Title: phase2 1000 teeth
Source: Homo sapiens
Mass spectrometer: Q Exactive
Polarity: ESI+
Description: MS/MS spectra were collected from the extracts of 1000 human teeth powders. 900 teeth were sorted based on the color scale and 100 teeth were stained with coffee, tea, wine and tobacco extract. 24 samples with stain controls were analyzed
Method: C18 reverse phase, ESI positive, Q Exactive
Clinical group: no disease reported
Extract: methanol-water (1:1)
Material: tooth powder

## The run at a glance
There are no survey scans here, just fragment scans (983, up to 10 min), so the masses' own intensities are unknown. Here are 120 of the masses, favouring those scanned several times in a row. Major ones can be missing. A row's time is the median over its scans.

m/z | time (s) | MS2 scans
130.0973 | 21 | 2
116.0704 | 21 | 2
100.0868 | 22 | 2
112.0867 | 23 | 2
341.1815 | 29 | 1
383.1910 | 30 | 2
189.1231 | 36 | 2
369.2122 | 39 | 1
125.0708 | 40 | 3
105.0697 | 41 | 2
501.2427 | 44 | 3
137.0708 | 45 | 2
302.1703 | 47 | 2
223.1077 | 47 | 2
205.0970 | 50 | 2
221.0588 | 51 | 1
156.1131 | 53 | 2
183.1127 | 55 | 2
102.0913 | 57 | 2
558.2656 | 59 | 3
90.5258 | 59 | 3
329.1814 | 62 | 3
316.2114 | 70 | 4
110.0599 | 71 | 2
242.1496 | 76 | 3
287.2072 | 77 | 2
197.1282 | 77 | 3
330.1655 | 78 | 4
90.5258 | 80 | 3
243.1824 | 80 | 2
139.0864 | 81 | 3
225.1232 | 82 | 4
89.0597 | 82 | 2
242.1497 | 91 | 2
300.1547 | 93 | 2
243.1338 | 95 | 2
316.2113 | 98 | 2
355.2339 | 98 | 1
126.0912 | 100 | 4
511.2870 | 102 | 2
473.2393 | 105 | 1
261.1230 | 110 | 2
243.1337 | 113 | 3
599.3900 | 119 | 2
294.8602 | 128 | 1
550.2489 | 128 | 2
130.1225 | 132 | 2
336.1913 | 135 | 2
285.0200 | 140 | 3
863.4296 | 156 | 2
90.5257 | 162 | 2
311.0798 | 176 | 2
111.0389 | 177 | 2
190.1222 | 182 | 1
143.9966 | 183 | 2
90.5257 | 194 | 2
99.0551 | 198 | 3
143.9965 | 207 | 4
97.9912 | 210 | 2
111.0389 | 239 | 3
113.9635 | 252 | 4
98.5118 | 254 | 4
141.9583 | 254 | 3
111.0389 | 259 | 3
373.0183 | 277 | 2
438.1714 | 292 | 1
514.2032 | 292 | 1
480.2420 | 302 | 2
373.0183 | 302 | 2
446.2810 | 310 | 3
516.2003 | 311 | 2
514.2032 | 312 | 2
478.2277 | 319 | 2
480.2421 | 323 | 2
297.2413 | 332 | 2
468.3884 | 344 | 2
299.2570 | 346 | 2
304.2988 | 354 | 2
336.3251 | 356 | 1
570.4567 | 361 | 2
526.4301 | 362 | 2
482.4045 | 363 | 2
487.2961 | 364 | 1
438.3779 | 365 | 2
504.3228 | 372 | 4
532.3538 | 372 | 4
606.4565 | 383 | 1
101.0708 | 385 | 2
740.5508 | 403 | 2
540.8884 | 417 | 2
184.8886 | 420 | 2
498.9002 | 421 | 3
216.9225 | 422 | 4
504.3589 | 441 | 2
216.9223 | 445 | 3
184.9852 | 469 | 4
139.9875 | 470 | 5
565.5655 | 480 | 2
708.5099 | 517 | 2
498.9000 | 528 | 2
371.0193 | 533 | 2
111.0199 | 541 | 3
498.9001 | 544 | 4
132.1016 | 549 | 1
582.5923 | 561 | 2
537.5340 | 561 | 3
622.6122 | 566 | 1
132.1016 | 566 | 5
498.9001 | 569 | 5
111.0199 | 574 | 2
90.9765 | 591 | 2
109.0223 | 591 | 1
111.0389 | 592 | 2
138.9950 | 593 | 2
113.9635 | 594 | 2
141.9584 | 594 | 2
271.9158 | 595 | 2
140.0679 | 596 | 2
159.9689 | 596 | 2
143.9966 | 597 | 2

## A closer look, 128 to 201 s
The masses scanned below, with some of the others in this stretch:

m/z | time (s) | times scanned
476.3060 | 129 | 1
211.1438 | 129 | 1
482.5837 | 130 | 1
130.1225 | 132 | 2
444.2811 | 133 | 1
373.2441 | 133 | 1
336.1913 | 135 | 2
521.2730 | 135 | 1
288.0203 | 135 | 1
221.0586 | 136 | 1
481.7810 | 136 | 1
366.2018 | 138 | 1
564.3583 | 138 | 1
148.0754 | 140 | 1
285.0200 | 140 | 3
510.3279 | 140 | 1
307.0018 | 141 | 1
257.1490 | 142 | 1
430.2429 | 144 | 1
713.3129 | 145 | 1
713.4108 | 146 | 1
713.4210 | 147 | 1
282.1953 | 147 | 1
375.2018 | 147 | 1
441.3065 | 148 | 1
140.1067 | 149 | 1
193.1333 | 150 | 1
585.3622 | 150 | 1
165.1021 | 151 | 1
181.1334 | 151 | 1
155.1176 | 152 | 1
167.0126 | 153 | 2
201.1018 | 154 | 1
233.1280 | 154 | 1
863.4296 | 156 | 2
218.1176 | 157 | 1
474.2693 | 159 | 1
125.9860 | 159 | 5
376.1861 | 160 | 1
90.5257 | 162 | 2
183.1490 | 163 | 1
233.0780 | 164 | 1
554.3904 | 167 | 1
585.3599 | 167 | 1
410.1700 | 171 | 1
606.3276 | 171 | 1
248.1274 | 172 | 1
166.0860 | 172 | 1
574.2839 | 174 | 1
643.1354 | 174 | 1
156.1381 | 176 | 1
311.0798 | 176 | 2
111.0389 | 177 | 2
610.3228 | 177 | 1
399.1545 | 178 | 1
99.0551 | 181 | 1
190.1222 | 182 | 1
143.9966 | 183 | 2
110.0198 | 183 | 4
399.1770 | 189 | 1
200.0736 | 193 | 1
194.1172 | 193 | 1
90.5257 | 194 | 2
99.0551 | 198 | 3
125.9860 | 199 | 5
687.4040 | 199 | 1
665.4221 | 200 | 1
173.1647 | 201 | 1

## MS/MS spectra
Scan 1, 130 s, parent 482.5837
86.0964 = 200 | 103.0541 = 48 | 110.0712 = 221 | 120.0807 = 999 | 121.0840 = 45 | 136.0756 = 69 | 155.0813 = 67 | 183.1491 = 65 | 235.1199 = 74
Low-mass fragments fit 136.0756 C8H10NO+, 120.0807 C8H10N+, 86.0964 C5H12N+. Formula: undetermined. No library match.

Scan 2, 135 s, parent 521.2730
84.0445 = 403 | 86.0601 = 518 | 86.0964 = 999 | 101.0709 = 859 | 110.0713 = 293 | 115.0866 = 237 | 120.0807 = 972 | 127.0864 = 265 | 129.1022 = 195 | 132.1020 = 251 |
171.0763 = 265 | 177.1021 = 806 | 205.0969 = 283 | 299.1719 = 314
Tentatively CC(C)CC(NC(=O)C(Cc1ccccc1)NC(=O)CNC(=O)C(CCC(N)=O)NC(=O)CN)C(=O)O or a related isomer (C24H36N6O7, [M+H]+). (p = 0.52).
Peak formulas, by exact mass:
299.1719 = C13H23N4O4+
205.0969 = C11H13N2O2+
177.1021 = C10H13N2O+
171.0763 = C7H11N2O3+
132.1020 = C6H14NO2+
129.1022 = C6H13N2O+
127.0864 = C6H11N2O+
120.0807 = C8H10N+
115.0866 = C5H11N2O+
110.0713 = C5H8N3+
101.0709 = C4H9N2O+
86.0964 = C5H12N+
86.0601 = C4H8NO+
84.0445 = C4H6NO+

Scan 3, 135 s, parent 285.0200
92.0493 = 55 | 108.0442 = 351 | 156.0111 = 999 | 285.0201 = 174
Sulfachloropyridazine, C10H9ClN4O2S, [M+H]+, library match (level 2). SMILES Nc1ccc(S(=O)(=O)Nc2ccc(Cl)nn2)cc1.
Peak formulas, by exact mass:
285.0201 = C10H10ClN4O2S+ (precursor)
156.0111 = C6H6NO2S+ (piece *S(=O)(=O)c1ccc(N)cc1)
108.0442 = C6H6NO+
92.0493 = C6H6N+ (piece *c1ccc(N)cc1)

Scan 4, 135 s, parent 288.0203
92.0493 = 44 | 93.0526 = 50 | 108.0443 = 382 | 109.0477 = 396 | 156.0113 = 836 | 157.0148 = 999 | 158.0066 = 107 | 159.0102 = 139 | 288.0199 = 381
[M+H]+ of C10H10ClN3O3S, probably Cc1onc(NS(=O)(=O)c2ccc(N)cc2)c1Cl. (p = 0.73).
Ranked candidates for C10H10ClN3O3S [M+H]+:
0.73 Cc1onc(NS(=O)(=O)c2ccc(N)cc2)c1Cl
0.27 something else
Peak formulas, by exact mass:
288.0199 = C10H11ClN3O3S+ (precursor)
159.0102 = C6H7O3S+
156.0113 = C6H6NO2S+ (piece *S(=O)(=O)c1ccc(N)cc1)
108.0443 = C6H6NO+
92.0493 = C6H6N+ (piece *c1ccc(N)cc1)

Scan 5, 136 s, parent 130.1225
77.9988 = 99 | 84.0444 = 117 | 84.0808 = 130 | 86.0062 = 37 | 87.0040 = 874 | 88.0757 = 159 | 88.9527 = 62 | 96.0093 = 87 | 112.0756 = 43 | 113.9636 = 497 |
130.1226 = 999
Ion C7H16NO+, likely [M+H]+ of C7H15NO; structure open.

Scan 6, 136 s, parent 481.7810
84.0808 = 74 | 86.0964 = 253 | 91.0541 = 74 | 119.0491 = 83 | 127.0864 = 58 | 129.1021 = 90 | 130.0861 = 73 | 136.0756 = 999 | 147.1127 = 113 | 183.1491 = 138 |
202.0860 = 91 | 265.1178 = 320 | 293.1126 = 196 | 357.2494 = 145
Low-mass fragments fit 147.1127 C6H15N2O2+, 136.0756 C8H10NO+, 129.1021 C6H13N2O+, 91.0541 C7H7+, 86.0964 C5H12N+, 84.0808 C5H10N+. Formula: undetermined. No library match.

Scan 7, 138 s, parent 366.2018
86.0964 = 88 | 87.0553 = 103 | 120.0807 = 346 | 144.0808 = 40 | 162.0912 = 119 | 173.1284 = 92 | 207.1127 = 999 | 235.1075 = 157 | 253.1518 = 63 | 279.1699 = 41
Ion C18H28N3O5+, likely [M+H]+ of C18H27N3O5; structure open. (p = 0.99). Likely class: Polypeptides.
Ranked candidates for C18H27N3O5 [M+H]+:
0.20 Ser-Phe-Leu, CC(C)CC(NC(=O)C(Cc1ccccc1)NC(=O)C(N)CO)C(=O)O
0.14 Ser-Phe-Ile, CCC(C)C(NC(=O)C(Cc1ccccc1)NC(=O)C(N)CO)C(=O)O
0.66 something else
Peak formulas, by exact mass:
279.1699 = C15H23N2O3+ (loss of C3H5NO2)
235.1075 = C12H15N2O3+
207.1127 = C11H15N2O2+
173.1284 = C8H17N2O2+
162.0912 = C10H12NO+
144.0808 = C10H10N+
120.0807 = C8H10N+
87.0553 = C3H7N2O+
86.0964 = C5H12N+

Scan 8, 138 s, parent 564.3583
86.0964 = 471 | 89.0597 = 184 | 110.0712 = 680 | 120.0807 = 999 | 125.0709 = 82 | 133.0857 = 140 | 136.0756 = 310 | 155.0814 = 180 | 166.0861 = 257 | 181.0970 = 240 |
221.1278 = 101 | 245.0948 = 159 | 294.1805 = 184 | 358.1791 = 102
The ion is C24H54NO13+. (p = 0.98). Likely class: Organooxygen compounds. A better scan would help confirm this.
Peak formulas, by exact mass:
245.0948 = C18H13O+
166.0861 = C9H12NO2+
133.0857 = C6H13O3+
89.0597 = C4H9O2+

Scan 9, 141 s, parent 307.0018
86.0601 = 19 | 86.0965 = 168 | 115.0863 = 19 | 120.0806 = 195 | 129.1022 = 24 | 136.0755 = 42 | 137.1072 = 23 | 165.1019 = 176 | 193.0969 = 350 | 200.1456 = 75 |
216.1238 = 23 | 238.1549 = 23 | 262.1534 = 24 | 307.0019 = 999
Elutes with scan 3, and the two masses fit one molecule, C10H9ClN4O2S, as [M+H]+ there and [M+Na]+ here. The ion is then C10H9ClN4NaO2S+.

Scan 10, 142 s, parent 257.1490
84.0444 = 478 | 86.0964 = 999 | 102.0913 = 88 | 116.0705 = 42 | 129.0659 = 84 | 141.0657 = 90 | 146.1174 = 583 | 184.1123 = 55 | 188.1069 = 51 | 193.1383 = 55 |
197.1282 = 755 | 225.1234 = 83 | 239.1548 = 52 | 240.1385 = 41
Ion C12H21N2O4+, likely [M+H]+ of C12H20N2O4; structure open. (p = 0.72). Likely class: Carboxylic acids and derivatives.
Ranked candidates for C12H20N2O4 [M+H]+:
0.18 Pyroglutamylleucine methyl ester, COC(=O)C(CC(C)C)NC(=O)C1CCC(=O)N1
0.82 something else
Peak formulas, by exact mass:
225.1234 = C11H17N2O3+ (loss of CH4O)
197.1282 = C10H17N2O2+ (loss of C2H4O2)
146.1174 = C7H16NO2+
141.0657 = C6H9N2O2+
129.0659 = C5H9N2O2+
116.0705 = C5H10NO2+
102.0913 = C5H12NO+
86.0964 = C5H12N+
84.0444 = C4H6NO+

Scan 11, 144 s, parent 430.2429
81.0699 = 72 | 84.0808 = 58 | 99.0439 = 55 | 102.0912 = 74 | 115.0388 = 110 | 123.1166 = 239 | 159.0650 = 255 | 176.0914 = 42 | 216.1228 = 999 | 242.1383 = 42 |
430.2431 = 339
[M+H]+ of C21H35NO8, probably COC(=O)CCC(=O)OCCN1C(C)(C)CC(OC(=O)CCC(=O)OC)CC1(C)C. (p = 0.78).
Ranked candidates for C21H35NO8 [M+H]+:
0.78 COC(=O)CCC(=O)OCCN1C(C)(C)CC(OC(=O)CCC(=O)OC)CC1(C)C
0.22 something else
Peak formulas, by exact mass:
430.2431 = C21H36NO8+ (precursor)
242.1383 = C12H20NO4+
216.1228 = C10H18NO4+
176.0914 = C7H14NO4+
159.0650 = C7H11O4+ (piece *CCOC(=O)CCC(=O)OC)
123.1166 = C9H15+
115.0388 = C5H7O3+ (piece *C(=O)CCC(=O)OC)
102.0912 = C5H12NO+
99.0439 = C5H7O2+
84.0808 = C5H10N+ tetrahydropyridinium (piperidine type)
81.0699 = C6H9+

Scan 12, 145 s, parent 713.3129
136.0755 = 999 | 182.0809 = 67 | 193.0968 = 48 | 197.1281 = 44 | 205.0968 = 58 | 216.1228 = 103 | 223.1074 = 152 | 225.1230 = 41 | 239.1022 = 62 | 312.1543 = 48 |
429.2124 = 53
Ion C34H45N6O11+, likely [M+H]+ of C34H44N6O11; structure open. (p = 0.88).
Ranked candidates for C34H44N6O11 [M+H]+:
0.14 CC(C)CC(NC(=O)C1CCC(=O)N1)C(=O)NC(CO)C(=O)NC(Cc1ccc(O)cc1)C(=O)NCC(=O)NC(Cc1ccc(O)cc1)C(=O)O (in silico)
0.04 CCC(C)C(NC(=O)C1CCC(=O)N1)C(=O)NC(CO)C(=O)NC(Cc1ccc(O)cc1)C(=O)NCC(=O)NC(Cc1ccc(O)cc1)C(=O)O (in silico)
0.82 something else
Peak formulas, by exact mass:
312.1543 = C14H22N3O5+
239.1022 = C11H15N2O4+
225.1230 = C11H17N2O3+
223.1074 = C11H15N2O3+
216.1228 = C10H18NO4+
205.0968 = C11H13N2O2+
197.1281 = C10H17N2O2+
193.0968 = C10H13N2O2+
182.0809 = C9H12NO3+
136.0755 = C8H10NO+

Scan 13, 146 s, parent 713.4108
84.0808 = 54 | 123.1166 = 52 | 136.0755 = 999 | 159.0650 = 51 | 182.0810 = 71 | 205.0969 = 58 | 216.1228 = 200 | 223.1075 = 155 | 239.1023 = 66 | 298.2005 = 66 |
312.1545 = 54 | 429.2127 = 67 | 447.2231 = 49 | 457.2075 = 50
Low-mass fragments fit 123.1166 C9H15+, 84.0808 C5H10N+. Formula: undetermined. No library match.

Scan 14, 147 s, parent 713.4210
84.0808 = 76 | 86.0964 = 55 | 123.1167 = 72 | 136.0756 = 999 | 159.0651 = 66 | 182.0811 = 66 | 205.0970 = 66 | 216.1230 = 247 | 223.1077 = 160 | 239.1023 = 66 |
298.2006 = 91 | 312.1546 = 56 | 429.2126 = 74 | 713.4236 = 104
Low-mass fragments fit 136.0756 C8H10NO+, 123.1167 C9H15+, 86.0964 C5H12N+, 84.0808 C5H10N+. Tentative formulas, best first: C36H61N2O12+, score 0.18. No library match.

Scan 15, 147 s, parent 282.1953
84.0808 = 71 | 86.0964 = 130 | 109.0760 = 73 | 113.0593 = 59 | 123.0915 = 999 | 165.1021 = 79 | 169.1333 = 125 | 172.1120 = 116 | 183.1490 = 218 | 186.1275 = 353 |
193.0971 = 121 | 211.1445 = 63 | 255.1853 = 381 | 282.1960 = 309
The ion is C18H24N3+. A better scan would help confirm this. (p = 0.90).
Peak formulas, by exact mass:
282.1960 = C18H24N3+ (precursor)
255.1853 = C17H23N2+ (loss of HCN)
186.1275 = C13H16N+ (loss of C5H8N2)
172.1120 = C12H14N+
123.0915 = C7H11N2+
109.0760 = C6H9N2+
86.0964 = C5H12N+
84.0808 = C5H10N+

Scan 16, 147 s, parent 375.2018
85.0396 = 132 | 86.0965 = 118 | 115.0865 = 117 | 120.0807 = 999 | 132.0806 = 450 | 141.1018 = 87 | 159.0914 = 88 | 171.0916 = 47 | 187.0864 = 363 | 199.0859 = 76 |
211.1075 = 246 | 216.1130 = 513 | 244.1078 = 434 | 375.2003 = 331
Tentatively CC(C)CC(NC(=O)C(Cc1c[nH]c2ccccc12)NC(=O)CN)C(=O)O or a related isomer (C19H26N4O4, [M+H]+). (p = 0.51).
Peak formulas, by exact mass:
375.2003 = C19H27N4O4+ (precursor)
244.1078 = C13H14N3O2+
216.1130 = C12H14N3O+
211.1075 = C10H15N2O3+
199.0859 = C12H11N2O+
187.0864 = C11H11N2O+
171.0916 = C11H11N2+
159.0914 = C10H11N2+
141.1018 = C7H13N2O+
132.0806 = C9H10N+
120.0807 = C8H10N+
115.0865 = C5H11N2O+
86.0965 = C5H12N+
85.0396 = C3H5N2O+

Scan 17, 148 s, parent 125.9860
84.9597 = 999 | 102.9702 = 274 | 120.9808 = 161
Likely calcium adduct ion: CaC3H4NO2+. (p = 0.65)

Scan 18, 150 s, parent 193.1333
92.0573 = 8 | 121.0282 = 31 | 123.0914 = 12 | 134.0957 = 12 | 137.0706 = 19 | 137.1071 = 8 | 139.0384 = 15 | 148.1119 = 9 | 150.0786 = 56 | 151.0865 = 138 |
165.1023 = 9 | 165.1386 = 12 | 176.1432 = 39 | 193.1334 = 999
Ion C11H17N2O+, likely [M+H]+ of C11H16N2O; structure open. (p = 0.85).
Ranked candidates for C11H16N2O [M+H]+:
0.20 Le-pyrrolopyrazine B, CC(C)Cc1ncc2n(c1=O)CCC2
0.03 3-propan-2-yl-3,4,6,7-tetrahydro-1H-quinoxalin-2-one, CC(C)C1NC2=CCCC=C2NC1=O
0.77 something else
Peak formulas, by exact mass:
193.1334 = C11H17N2O+ (precursor)
165.1386 = C10H17N2+ (loss of CO)
165.1023 = C9H13N2O+ (loss of C2H4)
151.0865 = C8H11N2O+ (loss of C3H6)
150.0786 = C8H10N2O+•
148.1119 = C10H14N+ (loss of CH3NO)
137.1071 = C8H13N2+ (loss of C3H4O)
137.0706 = C7H9N2O+ (loss of C4H8)
134.0957 = C9H12N+ (loss of C2H5NO)
123.0914 = C7H11N2+ (loss of C4H6O)

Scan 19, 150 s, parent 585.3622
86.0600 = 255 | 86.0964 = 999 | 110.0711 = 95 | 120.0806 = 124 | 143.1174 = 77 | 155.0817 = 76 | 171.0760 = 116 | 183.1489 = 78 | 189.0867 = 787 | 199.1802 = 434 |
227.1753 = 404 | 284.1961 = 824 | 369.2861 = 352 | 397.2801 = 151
Ion formula probably C27H49N6O8+. (p = 0.62).
Peak formulas, by exact mass:
369.2861 = C19H37N4O3+
284.1961 = C14H26N3O3+
227.1753 = C12H23N2O2+
199.1802 = C11H23N2O+
189.0867 = C7H13N2O4+
183.1489 = C10H19N2O+
171.0760 = C7H11N2O3+
155.0817 = C7H11N2O2+
143.1174 = C7H15N2O+
120.0806 = C8H10N+
110.0711 = C5H8N3+
86.0964 = C5H12N+
86.0600 = C4H8NO+

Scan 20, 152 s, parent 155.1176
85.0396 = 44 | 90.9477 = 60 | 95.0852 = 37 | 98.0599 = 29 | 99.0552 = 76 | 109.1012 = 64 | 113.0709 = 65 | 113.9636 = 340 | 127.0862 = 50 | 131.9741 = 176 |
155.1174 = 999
The ion is C8H15N2O+. Another ion of the same compound would help confirm this.

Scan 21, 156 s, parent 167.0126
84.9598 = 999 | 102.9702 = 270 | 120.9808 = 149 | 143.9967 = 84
Reads as inorganic or metal-containing ion. (p = 0.80)

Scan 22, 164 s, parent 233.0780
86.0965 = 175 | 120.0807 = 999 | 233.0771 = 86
Low-mass fragments fit 86.0965 C5H12N+. Tentative formulas, best first: C9H17N2OS2+, score 0.22. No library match.

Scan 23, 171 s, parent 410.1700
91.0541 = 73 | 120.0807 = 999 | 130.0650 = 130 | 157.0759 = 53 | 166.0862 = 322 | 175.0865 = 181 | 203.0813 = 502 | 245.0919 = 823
Ion C22H24N3O5+, likely [M+H]+ of C22H23N3O5; structure open. (p = 0.81). Likely class: Carboxylic acids and derivatives.
Ranked candidates for C22H23N3O5 [M+H]+:
0.17 O=C(CC1NC(=O)C(Cc2ccccc2)NC1=O)NC(Cc1ccccc1)C(=O)O (in silico)
0.83 something else
Peak formulas, by exact mass:
245.0919 = C13H13N2O3+
203.0813 = C11H11N2O2+
175.0865 = C10H11N2O+
166.0862 = C9H12NO2+
157.0759 = C10H9N2+
130.0650 = C9H8N+
120.0807 = C8H10N+
91.0541 = C7H7+

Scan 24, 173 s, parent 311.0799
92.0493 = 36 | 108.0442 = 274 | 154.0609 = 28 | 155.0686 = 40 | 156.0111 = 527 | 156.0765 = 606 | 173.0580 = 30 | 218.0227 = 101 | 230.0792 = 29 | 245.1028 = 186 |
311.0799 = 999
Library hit: Sulfadimethoxine; C12H14N4O4S; [M+H]+; COc1cc(NS(=O)(=O)c2ccc(N)cc2)nc(OC)n1. Isomers are not excluded.
Peak formulas, by exact mass:
311.0799 = C12H15N4O4S+ (precursor)
245.1028 = C12H13N4O2+ (loss of H2O2S)
218.0227 = C6H8N3O4S+ (piece *S(=O)(=O)Nc1cc(OC)nc(OC)n1)
156.0765 = C6H10N3O2+ (piece *Nc1cc(OC)nc(OC)n1)
156.0111 = C6H6NO2S+ (piece *S(=O)(=O)c1ccc(N)cc1)
154.0609 = C6H8N3O2+ (piece *Nc1cc(OC)nc(OC)n1)
108.0442 = C6H6NO+
92.0493 = C6H6N+ (piece *c1ccc(N)cc1)

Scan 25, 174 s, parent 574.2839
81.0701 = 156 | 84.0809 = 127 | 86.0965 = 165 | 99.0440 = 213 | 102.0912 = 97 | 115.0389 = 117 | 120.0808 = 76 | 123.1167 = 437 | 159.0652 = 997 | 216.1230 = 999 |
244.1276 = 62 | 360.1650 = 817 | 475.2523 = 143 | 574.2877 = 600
Ion formula probably C27H44NO12+. (p = 0.78).
Peak formulas, by exact mass:
574.2877 = C27H44NO12+ (precursor)
475.2523 = C23H39O10+ (loss of C4H5NO2)
360.1650 = C16H26NO8+
216.1230 = C10H18NO4+
159.0652 = C7H11O4+
123.1167 = C9H15+
120.0808 = C8H10N+
115.0389 = C5H7O3+
102.0912 = C5H12NO+
99.0440 = C5H7O2+
86.0965 = C5H12N+
84.0809 = C5H10N+
81.0701 = C6H9+

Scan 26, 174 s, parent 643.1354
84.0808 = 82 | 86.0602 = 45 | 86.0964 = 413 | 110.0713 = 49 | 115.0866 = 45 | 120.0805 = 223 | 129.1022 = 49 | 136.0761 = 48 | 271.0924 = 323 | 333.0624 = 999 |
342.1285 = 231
Elutes with scan 24, and together they fit one molecule, C12H14N4O4S, as [M+H]+ there and [2M+Na]+ here. Tentatively Sulfadimethoxine, COc1cc(NS(=O)(=O)c2ccc(N)cc2)nc(OC)n1 or a related isomer (C12H14N4O4S, [2M+Na]+). Another ion of the same compound would help confirm this. (p = 0.53).
Peak formulas, by exact mass:
136.0761 = C8H10NO+
129.1022 = C6H13N2O+
120.0805 = C8H10N+
115.0866 = C5H11N2O+
110.0713 = C5H8N3+
86.0964 = C5H12N+
86.0602 = C4H8NO+
84.0808 = C5H10N+

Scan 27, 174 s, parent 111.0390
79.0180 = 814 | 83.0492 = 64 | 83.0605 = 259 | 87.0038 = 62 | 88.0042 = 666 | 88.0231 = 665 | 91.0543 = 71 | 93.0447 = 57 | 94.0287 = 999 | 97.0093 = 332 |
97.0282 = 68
Formula: undetermined. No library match.

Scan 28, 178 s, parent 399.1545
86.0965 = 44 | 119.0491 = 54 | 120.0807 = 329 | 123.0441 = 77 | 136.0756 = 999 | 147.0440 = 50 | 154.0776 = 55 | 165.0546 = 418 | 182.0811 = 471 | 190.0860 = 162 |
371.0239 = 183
Ion C21H23N2O6+, likely [M+H]+ of C21H22N2O6; structure open. (p = 0.80).
Peak formulas, by exact mass:
190.0860 = C11H12NO2+
182.0811 = C9H12NO3+
165.0546 = C9H9O3+
147.0440 = C9H7O2+
136.0756 = C8H10NO+
123.0441 = C7H7O2+
120.0807 = C8H10N+
119.0491 = C8H7O+
86.0965 = C5H12N+

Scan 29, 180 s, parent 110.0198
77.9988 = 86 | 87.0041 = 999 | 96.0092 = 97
Reads as inorganic or metal-containing ion. A better scan would help confirm this. (p = 0.90)

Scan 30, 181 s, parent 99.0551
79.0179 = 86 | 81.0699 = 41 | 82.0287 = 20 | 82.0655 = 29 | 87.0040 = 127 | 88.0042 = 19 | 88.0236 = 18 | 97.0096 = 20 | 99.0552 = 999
The ion is C4H7N2O+. A better scan would help confirm this.

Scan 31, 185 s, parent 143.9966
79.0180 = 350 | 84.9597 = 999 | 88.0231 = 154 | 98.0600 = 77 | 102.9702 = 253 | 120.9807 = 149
Likely calcium adduct ion: CaC3H6NO3+. (p = 0.58)

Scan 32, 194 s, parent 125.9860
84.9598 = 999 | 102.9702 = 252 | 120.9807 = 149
Likely calcium adduct ion: CaC3H4NO2+. (p = 0.65)

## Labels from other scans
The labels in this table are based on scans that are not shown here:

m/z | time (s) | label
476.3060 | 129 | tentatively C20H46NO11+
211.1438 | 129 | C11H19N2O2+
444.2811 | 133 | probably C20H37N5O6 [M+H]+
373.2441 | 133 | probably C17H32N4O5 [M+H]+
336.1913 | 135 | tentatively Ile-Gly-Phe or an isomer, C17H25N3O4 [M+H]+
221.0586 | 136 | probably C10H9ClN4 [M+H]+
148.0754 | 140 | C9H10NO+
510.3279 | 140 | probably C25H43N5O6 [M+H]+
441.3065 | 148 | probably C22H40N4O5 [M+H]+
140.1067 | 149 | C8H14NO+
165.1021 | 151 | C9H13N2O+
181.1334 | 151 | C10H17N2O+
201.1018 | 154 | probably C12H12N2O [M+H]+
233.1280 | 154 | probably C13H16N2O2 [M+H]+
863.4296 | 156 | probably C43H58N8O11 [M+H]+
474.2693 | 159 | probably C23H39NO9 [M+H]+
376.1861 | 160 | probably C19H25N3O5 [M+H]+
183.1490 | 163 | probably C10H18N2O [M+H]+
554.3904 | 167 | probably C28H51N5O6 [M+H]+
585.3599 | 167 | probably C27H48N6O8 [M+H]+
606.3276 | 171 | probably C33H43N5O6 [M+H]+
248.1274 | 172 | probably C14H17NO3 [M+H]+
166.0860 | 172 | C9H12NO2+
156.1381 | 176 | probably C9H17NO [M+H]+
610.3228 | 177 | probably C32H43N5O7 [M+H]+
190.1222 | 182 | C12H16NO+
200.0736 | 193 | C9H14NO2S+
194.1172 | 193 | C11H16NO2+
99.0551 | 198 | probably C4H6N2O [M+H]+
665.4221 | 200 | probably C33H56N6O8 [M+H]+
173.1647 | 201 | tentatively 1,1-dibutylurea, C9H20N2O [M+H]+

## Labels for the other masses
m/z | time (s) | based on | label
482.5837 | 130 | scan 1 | not assigned
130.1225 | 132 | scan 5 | probably C7H15NO [M+H]+
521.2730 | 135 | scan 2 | tentatively CC(C)CC(NC(=O)C(Cc1ccccc1)NC(=O)CNC(=O)C(CCC(N)=O)NC(=O)CN)C(=O)O or an isomer, C24H36N6O7 [M+H]+
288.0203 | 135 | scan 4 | likely Cc1onc(NS(=O)(=O)c2ccc(N)cc2)c1Cl, C10H10ClN3O3S [M+H]+, often an added standard
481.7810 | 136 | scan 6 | not assigned
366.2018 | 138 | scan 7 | probably C18H27N3O5 [M+H]+
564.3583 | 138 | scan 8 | probably C24H54NO13+
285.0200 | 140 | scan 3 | putatively Sulfachloropyridazine, C10H9ClN4O2S [M+H]+, often an added standard
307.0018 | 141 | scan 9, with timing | probably [M+Na]+ of the molecule that gives 285.0200 (putatively Sulfachloropyridazine), often an added standard
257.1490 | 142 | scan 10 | probably C12H20N2O4 [M+H]+
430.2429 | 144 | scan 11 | likely COC(=O)CCC(=O)OCCN1C(C)(C)CC(OC(=O)CCC(=O)OC)CC1(C)C, C21H35NO8 [M+H]+, usually a lab contaminant
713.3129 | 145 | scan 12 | probably C34H44N6O11 [M+H]+
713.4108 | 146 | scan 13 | not assigned
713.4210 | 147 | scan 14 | not assigned
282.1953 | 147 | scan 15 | probably C18H24N3+
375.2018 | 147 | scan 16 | tentatively CC(C)CC(NC(=O)C(Cc1c[nH]c2ccccc12)NC(=O)CN)C(=O)O or an isomer, C19H26N4O4 [M+H]+
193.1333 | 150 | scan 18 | probably C11H16N2O [M+H]+
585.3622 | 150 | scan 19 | tentatively C27H49N6O8+
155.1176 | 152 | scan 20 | probably C8H15N2O+
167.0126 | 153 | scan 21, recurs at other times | probably an inorganic or metal-containing ion (perhaps background, or a peak's tail)
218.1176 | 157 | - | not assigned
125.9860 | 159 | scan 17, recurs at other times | probably a calcium adduct ion (perhaps background, or a peak's tail)
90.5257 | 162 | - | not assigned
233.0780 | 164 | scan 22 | not assigned
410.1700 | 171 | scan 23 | probably C22H23N3O5 [M+H]+
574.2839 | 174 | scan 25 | tentatively C27H44NO12+
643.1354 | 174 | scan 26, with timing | probably [2M+Na]+ of the molecule that gives 311.0798 (putatively Sulfadimethoxine), often an added standard
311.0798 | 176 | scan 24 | putatively Sulfadimethoxine, C12H14N4O4S [M+H]+, often an added standard
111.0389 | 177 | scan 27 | not assigned
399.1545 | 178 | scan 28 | probably C21H22N2O6 [M+H]+
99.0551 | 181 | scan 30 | probably C4H7N2O+
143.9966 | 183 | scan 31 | probably a calcium adduct ion
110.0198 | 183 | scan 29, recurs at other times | probably an inorganic or metal-containing ion (perhaps background, or a peak's tail)
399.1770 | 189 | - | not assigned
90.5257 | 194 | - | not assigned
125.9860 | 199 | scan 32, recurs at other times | probably a calcium adduct ion (perhaps background, or a peak's tail)
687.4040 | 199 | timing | probably [M+Na]+ of the molecule that gives 665.4221 (C33H56N6O8)

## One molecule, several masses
- At 140 s, 2 masses probably come from one molecule, putatively Sulfachloropyridazine (C10H9ClN4O2S), often an added standard: 285.0200 [M+H]+ and 307.0018 [M+Na]+.
- At 176 s, 2 masses probably come from one molecule, putatively Sulfadimethoxine (C12H14N4O4S), often an added standard: 311.0798 [M+H]+ and 643.1354 [2M+Na]+.
- At 200 s, 2 masses probably come from one molecule, C33H56N6O8: 665.4221 [M+H]+ and 687.4040 [M+Na]+.